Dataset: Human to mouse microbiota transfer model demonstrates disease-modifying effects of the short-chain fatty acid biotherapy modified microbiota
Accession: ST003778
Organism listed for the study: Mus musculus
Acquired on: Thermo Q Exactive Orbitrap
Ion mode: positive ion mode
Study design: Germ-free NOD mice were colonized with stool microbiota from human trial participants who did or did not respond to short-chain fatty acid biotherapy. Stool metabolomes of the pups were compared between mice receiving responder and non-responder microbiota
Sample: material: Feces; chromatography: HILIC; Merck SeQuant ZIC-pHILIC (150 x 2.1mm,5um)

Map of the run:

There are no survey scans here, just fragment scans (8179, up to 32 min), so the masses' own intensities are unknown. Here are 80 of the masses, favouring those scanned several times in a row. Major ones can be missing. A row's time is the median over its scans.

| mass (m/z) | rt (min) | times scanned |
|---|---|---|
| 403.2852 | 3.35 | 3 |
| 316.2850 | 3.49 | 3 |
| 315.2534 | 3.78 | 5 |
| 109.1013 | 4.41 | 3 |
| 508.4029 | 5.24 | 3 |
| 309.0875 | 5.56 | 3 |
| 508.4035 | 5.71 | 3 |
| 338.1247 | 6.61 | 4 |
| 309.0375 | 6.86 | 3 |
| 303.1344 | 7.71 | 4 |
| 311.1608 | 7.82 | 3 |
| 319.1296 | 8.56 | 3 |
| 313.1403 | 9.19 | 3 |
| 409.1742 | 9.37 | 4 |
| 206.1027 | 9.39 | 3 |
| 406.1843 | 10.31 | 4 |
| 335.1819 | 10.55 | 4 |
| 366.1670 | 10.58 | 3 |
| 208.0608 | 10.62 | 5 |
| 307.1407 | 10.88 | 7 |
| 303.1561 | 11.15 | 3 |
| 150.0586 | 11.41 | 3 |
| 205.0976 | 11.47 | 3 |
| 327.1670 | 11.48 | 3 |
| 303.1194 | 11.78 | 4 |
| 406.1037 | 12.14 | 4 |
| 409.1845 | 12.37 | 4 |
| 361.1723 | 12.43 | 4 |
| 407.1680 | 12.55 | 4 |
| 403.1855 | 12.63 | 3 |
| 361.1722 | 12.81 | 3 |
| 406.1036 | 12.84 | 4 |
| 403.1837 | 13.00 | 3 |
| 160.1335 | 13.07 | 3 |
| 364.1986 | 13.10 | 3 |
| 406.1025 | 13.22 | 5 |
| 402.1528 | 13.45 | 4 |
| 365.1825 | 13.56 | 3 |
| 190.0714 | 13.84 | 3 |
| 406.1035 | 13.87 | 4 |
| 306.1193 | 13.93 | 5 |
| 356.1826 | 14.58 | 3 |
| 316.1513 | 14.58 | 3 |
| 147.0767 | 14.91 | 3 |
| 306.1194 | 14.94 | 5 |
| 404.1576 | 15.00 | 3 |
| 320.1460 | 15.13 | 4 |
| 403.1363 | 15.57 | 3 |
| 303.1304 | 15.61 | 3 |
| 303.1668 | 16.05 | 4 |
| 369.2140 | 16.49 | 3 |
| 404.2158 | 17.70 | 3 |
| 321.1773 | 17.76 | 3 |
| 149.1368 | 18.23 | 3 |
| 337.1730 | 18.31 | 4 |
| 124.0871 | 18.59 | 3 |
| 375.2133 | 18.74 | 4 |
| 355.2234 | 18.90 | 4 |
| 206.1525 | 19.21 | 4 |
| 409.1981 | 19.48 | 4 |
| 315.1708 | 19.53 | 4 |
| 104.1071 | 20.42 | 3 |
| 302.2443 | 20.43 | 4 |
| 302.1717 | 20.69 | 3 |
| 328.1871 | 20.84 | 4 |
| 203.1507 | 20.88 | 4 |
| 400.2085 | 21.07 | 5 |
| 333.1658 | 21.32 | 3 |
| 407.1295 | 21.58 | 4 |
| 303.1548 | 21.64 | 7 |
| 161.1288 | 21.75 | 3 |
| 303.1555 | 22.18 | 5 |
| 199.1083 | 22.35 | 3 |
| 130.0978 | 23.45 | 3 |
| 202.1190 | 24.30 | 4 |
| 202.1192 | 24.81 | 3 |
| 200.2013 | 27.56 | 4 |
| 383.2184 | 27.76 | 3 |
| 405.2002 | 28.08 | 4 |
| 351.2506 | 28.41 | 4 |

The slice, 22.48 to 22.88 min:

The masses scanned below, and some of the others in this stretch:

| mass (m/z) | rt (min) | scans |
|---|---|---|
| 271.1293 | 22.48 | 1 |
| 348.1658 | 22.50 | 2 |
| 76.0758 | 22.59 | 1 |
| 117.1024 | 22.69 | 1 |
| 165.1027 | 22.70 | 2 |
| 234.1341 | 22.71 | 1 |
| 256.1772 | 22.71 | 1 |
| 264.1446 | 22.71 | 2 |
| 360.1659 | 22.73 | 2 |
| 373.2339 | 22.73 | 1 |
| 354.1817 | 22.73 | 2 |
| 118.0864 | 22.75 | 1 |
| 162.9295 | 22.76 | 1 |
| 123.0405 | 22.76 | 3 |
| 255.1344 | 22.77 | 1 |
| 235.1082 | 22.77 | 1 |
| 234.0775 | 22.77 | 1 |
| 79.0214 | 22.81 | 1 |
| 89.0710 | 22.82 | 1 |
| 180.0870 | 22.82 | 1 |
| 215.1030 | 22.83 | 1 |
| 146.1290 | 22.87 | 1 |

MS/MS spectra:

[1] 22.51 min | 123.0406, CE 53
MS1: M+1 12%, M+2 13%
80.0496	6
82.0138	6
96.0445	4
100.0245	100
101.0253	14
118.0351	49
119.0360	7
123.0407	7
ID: Reads as magnesium adduct ion (MgC4H7N2O+).

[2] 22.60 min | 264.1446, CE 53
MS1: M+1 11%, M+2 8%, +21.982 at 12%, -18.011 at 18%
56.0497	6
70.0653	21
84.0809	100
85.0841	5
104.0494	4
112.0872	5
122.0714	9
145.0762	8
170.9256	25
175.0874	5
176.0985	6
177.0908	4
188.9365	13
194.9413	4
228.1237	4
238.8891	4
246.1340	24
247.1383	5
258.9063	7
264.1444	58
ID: Best ion formula, uncertain: C11H22NO6+. This spectrum alone may not be enough to confirm it.
Peaks: 264.1444 C11H22NO6+ (precursor); 246.1340 C11H20NO5+; 84.0809 C5H10N+; 70.0653 C4H8N+; 56.0497 C3H6N+
Structure candidates for C11H21NO6 [M+H]+, most likely first: 12% CC(C)CC(NCC(=O)C(O)C(O)CO)C(=O)O; 3% CC(C)CC(NCC1(O)OCC(O)C1O)C(=O)O (in silico); 85% not listed

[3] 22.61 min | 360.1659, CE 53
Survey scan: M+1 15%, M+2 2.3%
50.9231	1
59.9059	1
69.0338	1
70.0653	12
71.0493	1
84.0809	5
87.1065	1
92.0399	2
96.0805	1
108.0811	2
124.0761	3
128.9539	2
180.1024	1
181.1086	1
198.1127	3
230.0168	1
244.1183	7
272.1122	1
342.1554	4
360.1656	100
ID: Best ion formula, uncertain: C16H26NO8+.
Peaks: 360.1656 C16H26NO8+ (precursor); 342.1554 C16H24NO7+; 244.1183 C11H18NO5+; 198.1127 C10H16NO3+; 180.1024 C10H14NO2+; 124.0761 C7H10NO+; 108.0811 C7H10N+; 96.0805 C6H10N+; 84.0809 C5H10N+; 71.0493 C4H7O+; 70.0653 C4H8N+; 69.0338 C4H5O+

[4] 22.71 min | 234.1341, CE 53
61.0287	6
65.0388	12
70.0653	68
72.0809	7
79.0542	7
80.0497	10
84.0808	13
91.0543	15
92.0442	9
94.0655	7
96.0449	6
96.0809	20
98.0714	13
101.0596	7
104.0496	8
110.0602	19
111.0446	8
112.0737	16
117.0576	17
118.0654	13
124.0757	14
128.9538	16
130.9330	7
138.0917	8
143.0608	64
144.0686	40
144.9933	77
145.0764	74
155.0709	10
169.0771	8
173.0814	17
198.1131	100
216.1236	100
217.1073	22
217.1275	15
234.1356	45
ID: Likely formula C10H19NO5 ([M+H]+, ion C10H20NO5+).
Peaks: 234.1356 C10H20NO5+ (precursor); 217.1073 C10H17O5+; 216.1236 C10H18NO4+; 198.1131 C10H16NO3+; 173.0814 C8H13O4+; 155.0709 C8H11O3+; 138.0917 C8H12NO+; 124.0757 C7H10NO+; 118.0654 C8H8N+; 117.0576 C8H7N+•; 111.0446 C6H7O2+; 110.0602 C6H8NO+; 104.0496 C7H6N+; 101.0596 C5H9O2+; 96.0809 C6H10N+; 96.0449 C5H6NO+; 94.0655 C6H8N+; 91.0543 C7H7+; 84.0808 C5H10N+; 80.0497 C5H6N+; 79.0542 C6H7+; 72.0809 C4H10N+; 70.0653 C4H8N+; 65.0388 C5H5+; 61.0287 C2H5O2+

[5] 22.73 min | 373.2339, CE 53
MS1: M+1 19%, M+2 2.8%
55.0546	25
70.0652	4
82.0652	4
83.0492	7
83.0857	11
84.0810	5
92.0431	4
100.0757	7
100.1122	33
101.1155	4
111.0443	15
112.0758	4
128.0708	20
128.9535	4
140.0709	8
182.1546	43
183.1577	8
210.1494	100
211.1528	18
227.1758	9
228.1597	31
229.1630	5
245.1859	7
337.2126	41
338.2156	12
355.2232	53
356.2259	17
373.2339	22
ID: Likely formula C18H32N2O6 ([M+H]+, ion C18H33N2O6+).
Peaks: 373.2339 C18H33N2O6+ (precursor); 355.2232 C18H31N2O5+; 337.2126 C18H29N2O4+; 245.1859 C12H25N2O3+; 228.1597 C12H22NO3+; 227.1758 C12H23N2O2+; 210.1494 C12H20NO2+; 182.1546 C11H20NO+; 140.0709 C7H10NO2+; 128.0708 C6H10NO2+; 111.0443 C6H7O2+; 100.1122 C6H14N+; 100.0757 C5H10NO+; 84.0810 C5H10N+; 83.0857 C6H11+; 83.0492 C5H7O+; 70.0652 C4H8N+; 55.0546 C4H7+
Structure candidates for C18H32N2O6 [M+H]+, most likely first: 62% O=C(O)CCCCC(=O)NCCCCCCNC(=O)CCCCC(=O)O; 38% not listed

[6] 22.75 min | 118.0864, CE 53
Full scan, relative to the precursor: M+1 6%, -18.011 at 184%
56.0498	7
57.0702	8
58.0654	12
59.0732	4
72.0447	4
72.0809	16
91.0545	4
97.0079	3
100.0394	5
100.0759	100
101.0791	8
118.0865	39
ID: Ion formula C5H12NO2+; adduct and structure open.
Peaks: 118.0865 C5H12NO2+ (precursor); 100.0759 C5H10NO+; 72.0809 C4H10N+; 58.0654 C3H8N+; 57.0702 C4H9+; 56.0498 C3H6N+

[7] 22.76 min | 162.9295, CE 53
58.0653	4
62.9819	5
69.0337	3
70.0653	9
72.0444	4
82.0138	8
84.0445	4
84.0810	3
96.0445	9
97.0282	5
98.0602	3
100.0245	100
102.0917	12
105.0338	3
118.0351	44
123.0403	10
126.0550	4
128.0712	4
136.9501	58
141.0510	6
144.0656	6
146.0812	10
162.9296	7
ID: Unknown.

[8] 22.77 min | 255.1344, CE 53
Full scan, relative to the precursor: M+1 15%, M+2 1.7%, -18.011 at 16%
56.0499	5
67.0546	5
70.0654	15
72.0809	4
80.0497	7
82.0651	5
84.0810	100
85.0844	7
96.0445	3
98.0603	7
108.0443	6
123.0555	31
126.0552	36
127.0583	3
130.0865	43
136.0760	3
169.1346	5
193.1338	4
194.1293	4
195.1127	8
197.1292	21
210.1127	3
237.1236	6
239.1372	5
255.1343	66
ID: Ion formula C12H19N2O4+; adduct and structure open. Likely class: Carboxylic acids and derivatives.
Peaks: 255.1343 C12H19N2O4+ (precursor); 237.1236 C12H17N2O3+; 197.1292 C10H17N2O2+; 195.1127 C10H15N2O2+; 169.1346 C9H17N2O+; 130.0865 C6H12NO2+; 126.0552 C6H8NO2+; 123.0555 C6H7N2O+; 108.0443 C6H6NO+; 98.0603 C5H8NO+; 84.0810 C5H10N+; 82.0651 C5H8N+; 80.0497 C5H6N+; 72.0809 C4H10N+; 70.0654 C4H8N+; 67.0546 C5H7+; 56.0499 C3H6N+
Structure candidates, most likely first: 12% NC(CCCC[n+]1cc(O)cc(CO)c1)C(=O)O as [M]+; 10% Pyridosine, Cc1cc(=O)c(O)cn1CCCCC(N)C(=O)O as [M+H]+; 4% Cc1c(O)c(=O)ccn1CCCCC(N)C(=O)O as [M+H]+; 74% not listed

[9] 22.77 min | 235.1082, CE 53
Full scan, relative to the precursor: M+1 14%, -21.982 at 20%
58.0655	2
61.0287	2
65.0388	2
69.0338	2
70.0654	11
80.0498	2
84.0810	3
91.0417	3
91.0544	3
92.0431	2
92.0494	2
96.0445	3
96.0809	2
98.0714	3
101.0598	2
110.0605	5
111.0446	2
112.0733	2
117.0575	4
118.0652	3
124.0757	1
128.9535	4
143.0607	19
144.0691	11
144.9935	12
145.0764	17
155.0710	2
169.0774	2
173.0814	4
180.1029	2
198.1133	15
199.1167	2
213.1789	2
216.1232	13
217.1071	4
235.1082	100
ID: Best ion formula, uncertain: C12H15N2O3+.
Peaks: 235.1082 C12H15N2O3+ (precursor); 180.1029 C10H14NO2+; 155.0710 C8H11O3+; 145.0764 C9H9N2+; 144.0691 C9H8N2+•; 143.0607 C9H7N2+; 124.0757 C7H10NO+; 118.0652 C8H8N+; 117.0575 C8H7N+•; 111.0446 C6H7O2+; 110.0605 C6H8NO+; 101.0598 C5H9O2+; 96.0809 C6H10N+; 96.0445 C5H6NO+; 92.0494 C6H6N+; 91.0544 C7H7+; 91.0417 C6H5N+•; 84.0810 C5H10N+; 80.0498 C5H6N+; 70.0654 C4H8N+; 69.0338 C4H5O+; 65.0388 C5H5+; 61.0287 C2H5O2+; 58.0655 C3H8N+
Structure candidates for C12H14N2O3 [M+H]+, most likely first: 39% 2-(2',3',4'-trihydroxybutyl)quinoxaline, OCC(O)C(O)Cc1cnc2ccccc2n1; 61% not listed

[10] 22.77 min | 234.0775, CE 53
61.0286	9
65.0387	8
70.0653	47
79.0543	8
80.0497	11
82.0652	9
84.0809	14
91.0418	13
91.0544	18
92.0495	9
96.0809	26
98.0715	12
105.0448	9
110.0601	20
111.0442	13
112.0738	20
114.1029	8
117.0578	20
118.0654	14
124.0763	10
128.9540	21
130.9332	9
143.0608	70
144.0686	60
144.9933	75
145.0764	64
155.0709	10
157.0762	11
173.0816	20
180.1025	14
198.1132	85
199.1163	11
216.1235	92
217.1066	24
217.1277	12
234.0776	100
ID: Best ion formula, uncertain: C7H17NNaO4S+. This spectrum alone may not be enough to confirm it. The spectrum may be mixed.

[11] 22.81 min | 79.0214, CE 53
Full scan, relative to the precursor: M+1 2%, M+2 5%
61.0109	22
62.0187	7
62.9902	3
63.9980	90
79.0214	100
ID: [M+H]+ of C2H6OS: Dimethyl sulfoxide, C[S+](C)[O-].
Peaks: 79.0214 C2H7OS+ (precursor); 61.0109 C2H5S+
Structure candidates for C2H6OS [M+H]+, most likely first: 90% Dimethyl sulfoxide, C[S+](C)[O-]; 10% not listed

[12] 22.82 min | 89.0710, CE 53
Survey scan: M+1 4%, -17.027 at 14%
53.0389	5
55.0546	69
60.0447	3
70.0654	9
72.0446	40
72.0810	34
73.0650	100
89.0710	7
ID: Likely formula C3H8N2O ([M+H]+, ion C3H9N2O+). Much of the strong signal is not assigned to this ion.

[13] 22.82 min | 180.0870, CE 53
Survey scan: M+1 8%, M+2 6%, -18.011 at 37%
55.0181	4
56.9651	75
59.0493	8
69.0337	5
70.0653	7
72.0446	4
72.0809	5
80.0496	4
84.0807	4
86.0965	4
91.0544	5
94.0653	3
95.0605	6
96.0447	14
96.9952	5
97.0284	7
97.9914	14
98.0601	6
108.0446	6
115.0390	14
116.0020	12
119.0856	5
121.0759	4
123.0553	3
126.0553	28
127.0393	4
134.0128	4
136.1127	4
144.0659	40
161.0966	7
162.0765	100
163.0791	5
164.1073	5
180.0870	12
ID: Likely formula C6H13NO5 ([M+H]+, ion C6H14NO5+).
Peaks: 180.0870 C6H14NO5+ (precursor); 162.0765 C6H12NO4+; 144.0659 C6H10NO3+; 127.0393 C6H7O3+; 126.0553 C6H8NO2+; 115.0390 C5H7O3+; 108.0446 C6H6NO+; 98.0601 C5H8NO+; 97.0284 C5H5O2+; 96.0447 C5H6NO+; 84.0807 C5H10N+; 80.0496 C5H6N+; 72.0809 C4H10N+; 70.0653 C4H8N+; 69.0337 C4H5O+; 59.0493 C3H7O+
Structure candidates for C6H13NO5 [M+H]+, most likely first: 7% Glucosamine, NC1C(O)OC(CO)C(O)C1O; 7% 3-amino-3-deoxy-glucopyranose, NC1C(O)C(O)OC(CO)C1O; 7% 6-iminohexane-1,2,3,4,5-pentol, N=CC(O)C(O)C(O)C(O)CO; 5% 2-amino-3,4,5,6-tetrahydroxyhexanal, NC(C=O)C(O)C(O)C(O)CO; 74% not listed

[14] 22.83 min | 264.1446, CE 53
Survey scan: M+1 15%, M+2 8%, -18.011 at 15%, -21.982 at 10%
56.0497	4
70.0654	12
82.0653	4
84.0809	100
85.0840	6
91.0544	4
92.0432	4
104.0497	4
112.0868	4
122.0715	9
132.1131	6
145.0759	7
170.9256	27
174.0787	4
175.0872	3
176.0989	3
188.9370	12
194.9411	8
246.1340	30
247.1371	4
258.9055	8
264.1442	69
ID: Best ion formula, uncertain: C11H22NO6+. This spectrum alone may not be enough to confirm it.
Peaks: 264.1442 C11H22NO6+ (precursor); 246.1340 C11H20NO5+; 91.0544 C7H7+; 84.0809 C5H10N+; 70.0654 C4H8N+
Structure candidates for C11H21NO6 [M+H]+, most likely first: 10% CC(C)CC(NCC(=O)C(O)C(O)CO)C(=O)O; 3% CC(C)CC(NCC1(O)OCC(O)C1O)C(=O)O (in silico); 87% not listed

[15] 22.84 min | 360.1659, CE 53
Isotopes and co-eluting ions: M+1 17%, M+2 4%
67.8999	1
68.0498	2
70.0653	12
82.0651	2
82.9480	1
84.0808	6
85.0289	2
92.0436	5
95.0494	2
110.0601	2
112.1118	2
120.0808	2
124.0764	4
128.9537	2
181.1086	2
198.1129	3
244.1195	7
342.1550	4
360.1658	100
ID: Best ion formula, uncertain: C16H26NO8+.
Peaks: 360.1658 C16H26NO8+ (precursor); 342.1550 C16H24NO7+; 198.1129 C10H16NO3+; 124.0764 C7H10NO+; 120.0808 C8H10N+; 112.1118 C7H14N+; 110.0601 C6H8NO+; 95.0494 C6H7O+; 85.0289 C4H5O2+; 84.0808 C5H10N+; 82.0651 C5H8N+; 70.0653 C4H8N+; 68.0498 C4H6N+

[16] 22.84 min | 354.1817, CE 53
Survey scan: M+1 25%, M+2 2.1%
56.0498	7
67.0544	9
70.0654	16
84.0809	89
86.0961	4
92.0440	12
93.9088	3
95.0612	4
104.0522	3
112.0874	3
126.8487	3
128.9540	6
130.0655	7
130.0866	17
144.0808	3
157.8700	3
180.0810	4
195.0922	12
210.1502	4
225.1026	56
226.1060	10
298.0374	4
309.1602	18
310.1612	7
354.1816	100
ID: Tentative formulas, best first: C20H24N3O3+, score 0.80. Top candidate: [M+H]+ of C20H23N3O3. Assuming C20H24N3O3+: fragment formulas: 309.1602 C19H21N2O2+, 225.1026 C14H13N2O+, 195.0922 C13H11N2+, 180.0810 C13H10N+, 130.0866 C6H12NO2+, 130.0655 C9H8N+, 95.0612 C5H7N2+, 86.0961 C5H12N+, 84.0809 C5H10N+, 70.0654 C4H8N+, 67.0544 C5H7+, 56.0498 C3H6N+. Precursor loses CH3NO to 309.1602.

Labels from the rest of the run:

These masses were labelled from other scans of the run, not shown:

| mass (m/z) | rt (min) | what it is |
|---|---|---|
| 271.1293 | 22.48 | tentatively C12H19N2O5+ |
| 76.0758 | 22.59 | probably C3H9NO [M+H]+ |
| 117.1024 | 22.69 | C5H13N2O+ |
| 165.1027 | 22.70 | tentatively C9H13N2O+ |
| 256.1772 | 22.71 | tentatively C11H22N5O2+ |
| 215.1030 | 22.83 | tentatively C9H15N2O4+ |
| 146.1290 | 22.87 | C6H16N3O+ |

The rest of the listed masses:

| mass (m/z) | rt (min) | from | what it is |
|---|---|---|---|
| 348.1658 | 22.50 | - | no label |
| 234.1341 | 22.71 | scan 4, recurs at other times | probably C10H19NO5 [M+H]+ (perhaps background, or a peak's tail) |
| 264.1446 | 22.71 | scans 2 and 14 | tentatively C11H22NO6+ |
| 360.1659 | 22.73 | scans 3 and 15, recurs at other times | tentatively C16H26NO8+ (perhaps background, or a peak's tail) |
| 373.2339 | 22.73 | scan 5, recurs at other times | probably C18H32N2O6 [M+H]+ (perhaps background, or a peak's tail) |
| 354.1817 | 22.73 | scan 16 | no label |
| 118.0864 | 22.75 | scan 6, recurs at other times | C5H12NO2+ (perhaps background, or a peak's tail) |
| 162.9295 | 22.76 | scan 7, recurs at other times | no label (perhaps background, or a peak's tail) |
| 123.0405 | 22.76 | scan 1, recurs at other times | probably a magnesium adduct ion (perhaps background, or a peak's tail) |
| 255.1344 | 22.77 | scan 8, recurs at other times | C12H19N2O4+ (perhaps background, or a peak's tail) |
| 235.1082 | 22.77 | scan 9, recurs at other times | tentatively C12H15N2O3+ (perhaps background, or a peak's tail) |
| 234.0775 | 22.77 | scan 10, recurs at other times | tentatively C7H17NNaO4S+ (the spectrum may be mixed) (perhaps background, or a peak's tail) |
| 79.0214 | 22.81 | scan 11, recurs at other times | Dimethyl sulfoxide, C2H6OS [M+H]+, usually a lab contaminant (perhaps background, or a peak's tail) |
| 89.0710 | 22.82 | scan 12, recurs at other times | probably C3H8N2O [M+H]+ (the spectrum may be mixed) (perhaps background, or a peak's tail) |
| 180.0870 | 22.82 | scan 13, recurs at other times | probably C6H13NO5 [M+H]+ (perhaps background, or a peak's tail) |